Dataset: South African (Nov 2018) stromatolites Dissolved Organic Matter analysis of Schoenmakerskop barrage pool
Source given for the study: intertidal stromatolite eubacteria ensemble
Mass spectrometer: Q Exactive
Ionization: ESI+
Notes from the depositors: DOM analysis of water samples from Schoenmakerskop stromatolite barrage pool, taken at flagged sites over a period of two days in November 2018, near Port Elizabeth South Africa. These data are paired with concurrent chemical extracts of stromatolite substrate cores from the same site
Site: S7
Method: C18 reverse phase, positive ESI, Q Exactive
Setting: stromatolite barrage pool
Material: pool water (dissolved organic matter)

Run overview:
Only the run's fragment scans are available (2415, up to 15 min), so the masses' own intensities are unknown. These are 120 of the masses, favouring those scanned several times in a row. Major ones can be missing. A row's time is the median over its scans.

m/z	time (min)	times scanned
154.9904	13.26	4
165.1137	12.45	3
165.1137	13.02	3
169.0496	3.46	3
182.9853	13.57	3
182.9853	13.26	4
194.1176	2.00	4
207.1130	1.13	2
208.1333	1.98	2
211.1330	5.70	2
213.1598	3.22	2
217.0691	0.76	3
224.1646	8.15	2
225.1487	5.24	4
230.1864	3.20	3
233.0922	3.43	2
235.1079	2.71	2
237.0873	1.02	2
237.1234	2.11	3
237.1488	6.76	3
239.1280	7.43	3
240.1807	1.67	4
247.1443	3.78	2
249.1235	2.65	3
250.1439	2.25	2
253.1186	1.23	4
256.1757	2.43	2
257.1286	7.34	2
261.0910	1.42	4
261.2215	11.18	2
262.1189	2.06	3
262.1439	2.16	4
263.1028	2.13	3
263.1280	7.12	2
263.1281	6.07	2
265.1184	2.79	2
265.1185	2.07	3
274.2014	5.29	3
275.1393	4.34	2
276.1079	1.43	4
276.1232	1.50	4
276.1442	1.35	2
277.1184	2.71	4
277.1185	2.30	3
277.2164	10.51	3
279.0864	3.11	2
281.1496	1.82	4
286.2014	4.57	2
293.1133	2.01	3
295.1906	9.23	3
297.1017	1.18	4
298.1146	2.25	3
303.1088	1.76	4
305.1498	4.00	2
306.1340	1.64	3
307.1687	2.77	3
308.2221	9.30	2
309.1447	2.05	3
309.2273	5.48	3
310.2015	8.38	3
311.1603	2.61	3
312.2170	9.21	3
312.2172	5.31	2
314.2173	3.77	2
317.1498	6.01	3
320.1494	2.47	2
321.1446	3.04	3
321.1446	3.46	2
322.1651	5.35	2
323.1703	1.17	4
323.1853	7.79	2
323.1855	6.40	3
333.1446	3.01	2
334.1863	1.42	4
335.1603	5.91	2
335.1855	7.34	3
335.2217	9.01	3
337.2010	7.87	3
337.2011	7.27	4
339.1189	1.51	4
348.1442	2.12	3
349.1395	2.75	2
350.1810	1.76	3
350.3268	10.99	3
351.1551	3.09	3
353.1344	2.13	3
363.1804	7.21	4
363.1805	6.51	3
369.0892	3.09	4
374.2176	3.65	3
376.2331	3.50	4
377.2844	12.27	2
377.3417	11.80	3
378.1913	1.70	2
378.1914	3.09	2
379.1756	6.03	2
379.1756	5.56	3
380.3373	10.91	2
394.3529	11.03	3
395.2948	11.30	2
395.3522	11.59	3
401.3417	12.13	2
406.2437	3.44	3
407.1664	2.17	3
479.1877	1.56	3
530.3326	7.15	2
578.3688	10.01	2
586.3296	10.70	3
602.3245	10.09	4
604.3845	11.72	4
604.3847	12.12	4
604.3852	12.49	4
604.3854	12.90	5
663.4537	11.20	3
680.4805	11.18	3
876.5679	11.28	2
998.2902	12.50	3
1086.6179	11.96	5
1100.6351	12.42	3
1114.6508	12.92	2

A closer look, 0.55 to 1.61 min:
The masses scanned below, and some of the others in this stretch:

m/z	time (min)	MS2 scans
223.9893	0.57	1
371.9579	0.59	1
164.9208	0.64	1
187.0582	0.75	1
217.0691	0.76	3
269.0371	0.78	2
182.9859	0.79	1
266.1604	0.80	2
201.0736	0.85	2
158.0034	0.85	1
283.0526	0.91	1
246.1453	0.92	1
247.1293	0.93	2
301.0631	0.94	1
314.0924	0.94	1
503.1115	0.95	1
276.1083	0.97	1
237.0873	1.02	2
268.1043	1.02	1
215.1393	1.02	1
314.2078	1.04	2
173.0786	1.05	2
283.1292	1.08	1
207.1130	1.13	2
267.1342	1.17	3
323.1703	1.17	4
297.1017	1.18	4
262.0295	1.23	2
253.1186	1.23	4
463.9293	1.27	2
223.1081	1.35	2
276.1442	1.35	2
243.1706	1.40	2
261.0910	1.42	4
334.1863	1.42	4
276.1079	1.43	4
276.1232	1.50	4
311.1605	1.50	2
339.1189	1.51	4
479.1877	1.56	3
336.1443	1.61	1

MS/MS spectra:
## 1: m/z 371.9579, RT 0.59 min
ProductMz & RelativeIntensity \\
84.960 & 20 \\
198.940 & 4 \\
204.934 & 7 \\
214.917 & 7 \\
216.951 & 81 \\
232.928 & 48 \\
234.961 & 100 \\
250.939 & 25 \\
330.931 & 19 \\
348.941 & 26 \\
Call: Reads as inorganic or metal-containing ion. (p = 0.80)

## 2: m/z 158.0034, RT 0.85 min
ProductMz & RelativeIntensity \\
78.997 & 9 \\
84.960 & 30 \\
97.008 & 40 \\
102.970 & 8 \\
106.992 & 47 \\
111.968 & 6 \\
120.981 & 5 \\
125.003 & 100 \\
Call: Likely calcium adduct ion: CaC6H4N3+. (p = 0.67)

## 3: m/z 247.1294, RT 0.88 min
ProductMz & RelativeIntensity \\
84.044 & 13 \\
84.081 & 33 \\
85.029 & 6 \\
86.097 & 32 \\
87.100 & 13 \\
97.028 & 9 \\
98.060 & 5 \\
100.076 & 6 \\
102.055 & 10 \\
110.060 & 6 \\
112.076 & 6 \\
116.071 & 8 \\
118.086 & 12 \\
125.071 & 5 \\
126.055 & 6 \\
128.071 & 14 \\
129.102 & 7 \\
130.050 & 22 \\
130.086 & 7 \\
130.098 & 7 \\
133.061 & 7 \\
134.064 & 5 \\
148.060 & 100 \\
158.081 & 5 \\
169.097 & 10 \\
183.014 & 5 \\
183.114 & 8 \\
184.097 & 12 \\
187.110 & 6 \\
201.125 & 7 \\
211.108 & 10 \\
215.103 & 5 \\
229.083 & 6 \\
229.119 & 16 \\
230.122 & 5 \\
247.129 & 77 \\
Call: Likely formula C10H18N2O5 ([M+H]+, ion C10H19N2O5+). (p = 0.99). Likely class: Carboxylic acids and derivatives.
Assigned peaks: 84.044 = C4H6NO+; 84.081 = C5H10N+; 85.029 = C4H5O2+; 86.097 = C5H12N+; 97.028 = C5H5O2+; 98.060 = C5H8NO+; 100.076 = C5H10NO+; 102.055 = C4H8NO2+; 110.060 = C6H8NO+; 112.076 = C6H10NO+; 116.071 = C5H10NO2+; 118.086 = C5H12NO2+; 125.071 = C6H9N2O+; 126.055 = C6H8NO2+; 128.071 = C6H10NO2+; 129.102 = C6H13N2O+; 130.050 = C5H8NO3+; 130.086 = C6H12NO2+; 133.061 = C4H9N2O3+; 148.060 = C5H10NO4+ loss of C5H9NO; 158.081 = C7H12NO3+ loss of C3H7NO2; 169.097 = C8H13N2O2+ loss of C2H6O3; 184.097 = C9H14NO3+ loss of CH5NO2; 211.108 = C10H15N2O3+ loss of 2 H2O; 215.103 = C9H15N2O4+ loss of CH4O; 229.119 = C10H17N2O4+ loss of H2O; 247.129 = precursor

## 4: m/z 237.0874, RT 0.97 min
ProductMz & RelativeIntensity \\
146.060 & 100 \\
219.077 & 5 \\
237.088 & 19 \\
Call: Ion formula C11H13N2O4+; adduct and structure open. (p = 0.99).
Assigned peaks: 146.060 = C9H8NO+ loss of C2H5NO3; 219.077 = C11H11N2O3+ loss of H2O; 237.088 = precursor
Ranked candidates for C11H12N2O4 [M+H]+: 3-(3-hydroxy-2-oxo-2,3-dihydro-1H-indol-3-yl)-alanine, NC(CC1(O)C(=O)Nc2ccccc21)C(=O)O, p=34%; O=C(O)C(Cc1c[nH]c2ccc(O)cc12)NO, p=6%; Formylkynurenine, NC(CC(=O)c1ccccc1NC=O)C(=O)O, p=4%; not listed, p=56%

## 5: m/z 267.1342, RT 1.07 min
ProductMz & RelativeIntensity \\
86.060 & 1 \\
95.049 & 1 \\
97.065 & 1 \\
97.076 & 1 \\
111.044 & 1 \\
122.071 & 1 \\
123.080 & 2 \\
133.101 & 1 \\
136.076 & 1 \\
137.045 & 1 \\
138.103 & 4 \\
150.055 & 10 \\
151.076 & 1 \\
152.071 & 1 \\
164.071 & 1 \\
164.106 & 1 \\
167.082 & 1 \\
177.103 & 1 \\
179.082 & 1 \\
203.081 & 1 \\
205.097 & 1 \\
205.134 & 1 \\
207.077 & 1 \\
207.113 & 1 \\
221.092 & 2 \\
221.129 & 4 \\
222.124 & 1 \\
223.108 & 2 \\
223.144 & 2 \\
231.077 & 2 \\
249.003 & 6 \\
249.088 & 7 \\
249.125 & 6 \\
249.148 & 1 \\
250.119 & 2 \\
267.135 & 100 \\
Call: Ion formula C13H19N2O4+; adduct and structure open. (p = 0.94).
Assigned peaks: 86.060 = C4H8NO+; 95.049 = C6H7O+; 97.065 = C6H9O+; 97.076 = C5H9N2+; 111.044 = C6H7O2+; 136.076 = C8H10NO+; 150.055 = C8H8NO2+; 151.076 = C9H11O2+; 152.071 = C8H10NO2+; 164.071 = C9H10NO2+; 164.106 = C10H14NO+; 167.082 = C8H11N2O2+; 177.103 = C10H13N2O+ loss of C3H6O3; 179.082 = C9H11N2O2+ loss of C4H8O2; 203.081 = C11H11N2O2+; 205.097 = C11H13N2O2+ loss of C2H6O2; 205.134 = C12H17N2O+ loss of CH2O3; 207.077 = C10H11N2O3+ loss of C3H8O; 207.113 = C11H15N2O2+ loss of C2H4O2; 221.092 = C11H13N2O3+ loss of C2H6O; 221.129 = C12H17N2O2+ loss of CH2O2; 223.108 = C11H15N2O3+ loss of C2H4O; 223.144 = C12H19N2O2+ loss of CO2; 267.135 = precursor

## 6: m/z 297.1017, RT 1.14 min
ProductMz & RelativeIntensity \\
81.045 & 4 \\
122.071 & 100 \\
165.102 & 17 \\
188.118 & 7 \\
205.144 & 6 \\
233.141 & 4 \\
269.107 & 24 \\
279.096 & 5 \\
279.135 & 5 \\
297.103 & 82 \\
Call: Ion formula C12H17N4O3S+; adduct and structure open. (p = 0.98). Likely class: Diazines.
Assigned peaks: 81.045 = C4H5N2+; 122.071 = C6H8N3+; 165.102 = C9H13N2O+; 188.118 = C11H14N3+; 205.144 = C11H17N4+ loss of CO3S; 269.107 = C11H17N4O2S+ loss of CO; 297.103 = precursor

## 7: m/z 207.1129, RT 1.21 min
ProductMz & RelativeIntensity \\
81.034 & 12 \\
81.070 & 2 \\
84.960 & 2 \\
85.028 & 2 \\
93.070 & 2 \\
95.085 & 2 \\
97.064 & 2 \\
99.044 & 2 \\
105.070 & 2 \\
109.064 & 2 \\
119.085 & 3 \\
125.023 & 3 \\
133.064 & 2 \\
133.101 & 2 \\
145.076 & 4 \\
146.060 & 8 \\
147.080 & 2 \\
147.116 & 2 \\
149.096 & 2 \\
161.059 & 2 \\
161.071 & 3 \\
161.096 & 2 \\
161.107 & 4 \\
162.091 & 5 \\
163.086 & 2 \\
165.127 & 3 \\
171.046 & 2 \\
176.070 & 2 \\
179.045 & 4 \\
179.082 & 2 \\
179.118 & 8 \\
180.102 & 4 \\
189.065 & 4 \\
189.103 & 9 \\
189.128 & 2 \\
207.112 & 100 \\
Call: Ion formula C11H15N2O2+; adduct and structure open. (p = 0.98).
Assigned peaks: 81.034 = C5H5O+; 81.070 = C6H9+; 85.028 = C4H5O2+; 93.070 = C7H9+; 95.085 = C7H11+; 97.064 = C6H9O+; 99.044 = C5H7O2+; 105.070 = C8H9+; 109.064 = C7H9O+ loss of C4H6N2O; 119.085 = C9H11+ loss of C2H4N2O2; 133.064 = C9H9O+ loss of C2H6N2O; 145.076 = C9H9N2+ loss of C2H6O2; 146.060 = C9H8NO+ loss of C2H7NO; 147.080 = C10H11O+ loss of CH4N2O; 149.096 = C10H13O+ loss of CH2N2O; 161.059 = C10H9O2+ loss of CH6N2; 161.071 = C9H9N2O+ loss of C2H6O; 161.107 = C10H13N2+ loss of CH2O2; 162.091 = C10H12NO+ loss of CH3NO; 176.070 = C10H10NO2+ loss of CH5N; 179.082 = C9H11N2O2+ loss of C2H4; 179.118 = C10H15N2O+ loss of CO; 180.102 = C10H14NO2+ loss of HCN; 207.112 = precursor

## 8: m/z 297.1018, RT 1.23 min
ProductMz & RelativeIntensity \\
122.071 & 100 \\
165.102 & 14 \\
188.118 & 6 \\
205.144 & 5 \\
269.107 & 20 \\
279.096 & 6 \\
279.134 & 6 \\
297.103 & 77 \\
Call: Ion formula C12H17N4O3S+; adduct and structure open. (p = 0.98). Likely class: Diazines.
Assigned peaks: 122.071 = C6H8N3+; 165.102 = C9H13N2O+; 188.118 = C11H14N3+; 205.144 = C11H17N4+ loss of CO3S; 269.107 = C11H17N4O2S+ loss of CO; 297.103 = precursor

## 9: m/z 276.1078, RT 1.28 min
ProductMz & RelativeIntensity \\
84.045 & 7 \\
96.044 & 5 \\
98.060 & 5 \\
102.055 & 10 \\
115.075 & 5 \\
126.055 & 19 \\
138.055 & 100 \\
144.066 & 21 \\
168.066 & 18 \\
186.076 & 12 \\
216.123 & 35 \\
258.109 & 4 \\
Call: Ion formula C11H18NO7+; adduct and structure open. (p = 1.00). Likely class: Organooxygen compounds.
Assigned peaks: 84.045 = C4H6NO+; 96.044 = C5H6NO+; 98.060 = C5H8NO+; 102.055 = C4H8NO2+; 115.075 = C6H11O2+; 126.055 = C6H8NO2+; 138.055 = C7H8NO2+; 144.066 = C6H10NO3+; 168.066 = C8H10NO3+; 186.076 = C8H12NO4+ loss of C3H6O3

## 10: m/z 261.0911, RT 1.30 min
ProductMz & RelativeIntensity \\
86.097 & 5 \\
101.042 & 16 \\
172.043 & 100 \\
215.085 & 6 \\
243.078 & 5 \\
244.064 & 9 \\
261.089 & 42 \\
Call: Likely formula C10H16N2O4S ([M+H]+, ion C10H17N2O4S+). (p = 0.93). Likely class: Carboxylic acids and derivatives.
Assigned peaks: 86.097 = C5H12N+; 101.042 = C5H9S+; 172.043 = C7H10NO2S+ loss of C3H7NO2; 215.085 = C9H15N2O2S+ loss of CH2O2; 244.064 = C10H14NO4S+ loss of NH3; 261.089 = precursor

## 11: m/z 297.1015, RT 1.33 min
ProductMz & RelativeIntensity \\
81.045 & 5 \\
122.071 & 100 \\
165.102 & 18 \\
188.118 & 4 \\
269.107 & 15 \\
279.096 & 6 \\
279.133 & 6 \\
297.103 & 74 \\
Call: Ion formula C12H17N4O3S+; adduct and structure open. (p = 0.98). Likely class: Diazines.
Assigned peaks: 81.045 = C4H5N2+; 122.071 = C6H8N3+; 165.102 = C9H13N2O+; 188.118 = C11H14N3+; 269.107 = C11H17N4O2S+ loss of CO; 297.103 = precursor

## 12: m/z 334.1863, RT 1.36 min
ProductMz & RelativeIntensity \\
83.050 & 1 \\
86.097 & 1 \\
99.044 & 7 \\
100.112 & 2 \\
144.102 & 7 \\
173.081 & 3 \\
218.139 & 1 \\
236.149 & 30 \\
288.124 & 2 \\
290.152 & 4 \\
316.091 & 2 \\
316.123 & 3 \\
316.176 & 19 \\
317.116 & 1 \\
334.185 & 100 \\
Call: Best ion formula, uncertain: C15H28NO7+. This ion alone may not settle the call. (p = 0.78).
Assigned peaks: 83.050 = C5H7O+; 86.097 = C5H12N+; 99.044 = C5H7O2+; 100.112 = C6H14N+; 144.102 = C7H14NO2+; 173.081 = C8H13O4+; 218.139 = C10H20NO4+; 236.149 = C10H22NO5+ loss of C5H6O2; 316.176 = C15H26NO6+ loss of H2O; 334.185 = precursor

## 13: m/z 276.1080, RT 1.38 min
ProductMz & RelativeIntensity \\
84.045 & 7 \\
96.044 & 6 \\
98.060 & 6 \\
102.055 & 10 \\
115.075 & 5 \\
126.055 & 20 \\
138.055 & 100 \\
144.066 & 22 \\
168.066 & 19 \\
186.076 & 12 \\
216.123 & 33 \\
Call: Ion formula C11H18NO7+; adduct and structure open. (p = 1.00). Likely class: Organooxygen compounds.
Assigned peaks: 84.045 = C4H6NO+; 96.044 = C5H6NO+; 98.060 = C5H8NO+; 102.055 = C4H8NO2+; 115.075 = C6H11O2+; 126.055 = C6H8NO2+; 138.055 = C7H8NO2+; 144.066 = C6H10NO3+; 168.066 = C8H10NO3+; 186.076 = C8H12NO4+ loss of C3H6O3

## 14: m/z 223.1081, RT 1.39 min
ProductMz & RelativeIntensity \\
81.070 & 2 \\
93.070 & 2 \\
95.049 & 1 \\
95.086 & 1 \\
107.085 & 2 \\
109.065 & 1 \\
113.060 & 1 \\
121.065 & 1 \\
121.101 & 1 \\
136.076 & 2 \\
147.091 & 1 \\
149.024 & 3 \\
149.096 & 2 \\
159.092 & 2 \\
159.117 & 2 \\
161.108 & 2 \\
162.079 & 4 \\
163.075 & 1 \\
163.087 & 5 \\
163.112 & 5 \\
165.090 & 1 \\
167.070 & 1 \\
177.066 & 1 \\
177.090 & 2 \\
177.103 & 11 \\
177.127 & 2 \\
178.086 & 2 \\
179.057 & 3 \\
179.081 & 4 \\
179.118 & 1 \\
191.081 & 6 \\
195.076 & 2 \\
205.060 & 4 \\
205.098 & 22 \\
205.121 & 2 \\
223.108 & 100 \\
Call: Ion formula C11H15N2O3+; adduct and structure open. (p = 0.97).
Assigned peaks: 81.070 = C6H9+; 93.070 = C7H9+; 95.049 = C6H7O+; 95.086 = C7H11+; 107.085 = C8H11+; 109.065 = C7H9O+; 113.060 = C6H9O2+; 121.065 = C8H9O+; 136.076 = C8H10NO+ loss of C3H5NO2; 147.091 = C9H11N2+ loss of C2H4O3; 149.024 = C8H5O3+ loss of C3H10N2; 149.096 = C10H13O+ loss of CH2N2O2; 159.092 = C10H11N2+ loss of CH2O2 + H2O; 161.108 = C10H13N2+ loss of CH2O3; 162.079 = C9H10N2O+•; 163.075 = C10H11O2+ loss of CH4N2O; 163.087 = C9H11N2O+ loss of C2H4O2; 167.070 = C9H11O3+ loss of C2H4N2; 177.066 = C9H9N2O2+ loss of C2H6O; 177.103 = C10H13N2O+ loss of CH2O2; 178.086 = C10H12NO2+ loss of CH3NO; 179.057 = C9H9NO3+•; 179.081 = C9H11N2O2+ loss of C2H4O; 179.118 = C10H15N2O+ loss of CO2; 191.081 = C10H11N2O2+ loss of CH4O; 195.076 = C9H11N2O3+ loss of C2H4; 205.098 = C11H13N2O2+ loss of H2O; 223.108 = precursor

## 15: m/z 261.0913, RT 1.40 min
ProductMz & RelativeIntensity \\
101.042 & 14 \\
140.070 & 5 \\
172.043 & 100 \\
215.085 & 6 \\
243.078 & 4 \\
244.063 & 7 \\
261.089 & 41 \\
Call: Likely formula C10H16N2O4S ([M+H]+, ion C10H17N2O4S+). (p = 0.93). Likely class: Carboxylic acids and derivatives.
Assigned peaks: 101.042 = C5H9S+; 140.070 = C7H10NO2+; 172.043 = C7H10NO2S+ loss of C3H7NO2; 215.085 = C9H15N2O2S+ loss of CH2O2; 244.063 = C10H14NO4S+ loss of NH3; 261.089 = precursor

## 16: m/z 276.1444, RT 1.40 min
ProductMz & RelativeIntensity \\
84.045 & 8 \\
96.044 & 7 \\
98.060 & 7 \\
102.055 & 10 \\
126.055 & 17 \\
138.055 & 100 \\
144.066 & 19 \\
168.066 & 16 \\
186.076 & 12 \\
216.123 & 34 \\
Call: Ion formula C12H22NO6+; adduct and structure open. (p = 0.99). Likely class: Organooxygen compounds.
Assigned peaks: 84.045 = C4H6NO+; 96.044 = C5H6NO+; 98.060 = C5H8NO+; 102.055 = C4H8NO2+; 126.055 = C6H8NO2+; 138.055 = C7H8NO2+; 144.066 = C6H10NO3+; 186.076 = C8H12NO4+ loss of C4H10O2; 216.123 = C10H18NO4+ loss of C2H4O2

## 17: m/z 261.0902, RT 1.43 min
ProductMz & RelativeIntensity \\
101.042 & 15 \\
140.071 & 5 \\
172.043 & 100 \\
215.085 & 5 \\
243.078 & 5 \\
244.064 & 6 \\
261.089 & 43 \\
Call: Ion formula C10H17N2O4S+; adduct and structure open. (p = 0.95). Likely class: Carboxylic acids and derivatives.
Assigned peaks: 101.042 = C5H9S+; 140.071 = C7H10NO2+; 172.043 = C7H10NO2S+ loss of C3H7NO2; 215.085 = C9H15N2O2S+ loss of CH2O2; 244.064 = C10H14NO4S+ loss of NH3; 261.089 = precursor

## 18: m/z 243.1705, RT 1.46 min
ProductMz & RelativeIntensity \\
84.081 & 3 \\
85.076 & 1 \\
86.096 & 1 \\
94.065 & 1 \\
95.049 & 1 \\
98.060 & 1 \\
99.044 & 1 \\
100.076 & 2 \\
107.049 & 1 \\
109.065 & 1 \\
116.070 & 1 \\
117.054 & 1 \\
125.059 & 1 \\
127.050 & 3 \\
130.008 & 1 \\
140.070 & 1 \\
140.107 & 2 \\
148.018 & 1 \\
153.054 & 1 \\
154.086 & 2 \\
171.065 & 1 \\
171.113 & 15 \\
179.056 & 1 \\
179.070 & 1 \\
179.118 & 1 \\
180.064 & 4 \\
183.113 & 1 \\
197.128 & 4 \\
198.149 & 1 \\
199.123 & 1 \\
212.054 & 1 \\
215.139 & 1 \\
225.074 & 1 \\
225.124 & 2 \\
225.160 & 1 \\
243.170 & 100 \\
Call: Best ion formula, uncertain: C12H23N2O3+. (p = 0.65).
Assigned peaks: 84.081 = C5H10N+; 85.076 = C4H9N2+; 86.096 = C5H12N+; 94.065 = C6H8N+; 95.049 = C6H7O+; 98.060 = C5H8NO+; 99.044 = C5H7O2+; 100.076 = C5H10NO+; 107.049 = C7H7O+; 109.065 = C7H9O+; 116.070 = C5H10NO2+; 117.054 = C5H9O3+; 125.059 = C7H9O2+; 127.050 = C5H7N2O2+; 140.070 = C7H10NO2+; 140.107 = C8H14NO+; 154.086 = C8H12NO2+ loss of C4H11NO; 171.113 = C8H15N2O2+ loss of C4H8O; 179.118 = C10H15N2O+; 183.113 = C9H15N2O2+ loss of C3H8O; 197.128 = C10H17N2O2+ loss of C2H6O; 198.149 = C11H20NO2+ loss of CH3NO; 215.139 = C10H19N2O3+ loss of C2H4; 225.160 = C12H21N2O2+ loss of H2O; 243.170 = precursor

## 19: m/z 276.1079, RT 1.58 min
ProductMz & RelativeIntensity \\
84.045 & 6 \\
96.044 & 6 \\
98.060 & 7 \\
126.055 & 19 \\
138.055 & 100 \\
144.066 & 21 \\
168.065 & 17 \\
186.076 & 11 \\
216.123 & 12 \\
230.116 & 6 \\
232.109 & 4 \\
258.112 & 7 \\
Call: Ion formula C11H18NO7+; adduct and structure open. (p = 1.00). Likely class: Organooxygen compounds.
Assigned peaks: 84.045 = C4H6NO+; 96.044 = C5H6NO+; 98.060 = C5H8NO+; 126.055 = C6H8NO2+; 138.055 = C7H8NO2+; 144.066 = C6H10NO3+; 168.065 = C8H10NO3+; 186.076 = C8H12NO4+ loss of C3H6O3

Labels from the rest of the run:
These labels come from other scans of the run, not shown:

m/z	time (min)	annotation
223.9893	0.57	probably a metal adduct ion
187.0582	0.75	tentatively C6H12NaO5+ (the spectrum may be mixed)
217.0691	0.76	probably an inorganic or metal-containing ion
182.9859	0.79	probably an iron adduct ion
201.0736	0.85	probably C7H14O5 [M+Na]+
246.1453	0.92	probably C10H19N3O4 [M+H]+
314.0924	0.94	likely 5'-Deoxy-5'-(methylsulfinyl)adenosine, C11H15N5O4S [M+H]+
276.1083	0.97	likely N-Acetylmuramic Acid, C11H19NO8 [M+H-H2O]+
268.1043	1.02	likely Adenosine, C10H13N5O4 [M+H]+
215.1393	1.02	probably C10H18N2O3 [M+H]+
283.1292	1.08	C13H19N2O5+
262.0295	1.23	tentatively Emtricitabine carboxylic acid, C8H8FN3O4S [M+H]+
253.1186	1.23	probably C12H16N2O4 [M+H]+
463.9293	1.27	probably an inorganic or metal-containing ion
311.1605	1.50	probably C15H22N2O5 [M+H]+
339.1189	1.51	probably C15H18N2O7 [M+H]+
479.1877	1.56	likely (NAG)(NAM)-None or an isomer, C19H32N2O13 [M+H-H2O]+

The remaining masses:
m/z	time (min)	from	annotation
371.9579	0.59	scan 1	probably an inorganic or metal-containing ion
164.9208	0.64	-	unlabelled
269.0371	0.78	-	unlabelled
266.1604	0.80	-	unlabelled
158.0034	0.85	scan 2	probably a calcium adduct ion
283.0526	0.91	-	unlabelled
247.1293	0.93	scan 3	probably C10H18N2O5 [M+H]+
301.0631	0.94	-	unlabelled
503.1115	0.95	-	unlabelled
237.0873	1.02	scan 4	C11H13N2O4+
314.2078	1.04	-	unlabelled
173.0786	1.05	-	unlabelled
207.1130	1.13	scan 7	C11H15N2O2+
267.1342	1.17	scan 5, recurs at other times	C13H19N2O4+ (perhaps background, or a peak's tail)
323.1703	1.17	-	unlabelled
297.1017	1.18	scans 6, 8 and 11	C12H17N4O3S+
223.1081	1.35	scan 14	C11H15N2O3+
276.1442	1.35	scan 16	C12H22NO6+
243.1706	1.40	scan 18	tentatively C12H23N2O3+
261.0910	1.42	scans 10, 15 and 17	probably C10H16N2O4S [M+H]+
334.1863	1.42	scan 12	tentatively C15H28NO7+
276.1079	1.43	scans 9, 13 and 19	C11H18NO7+
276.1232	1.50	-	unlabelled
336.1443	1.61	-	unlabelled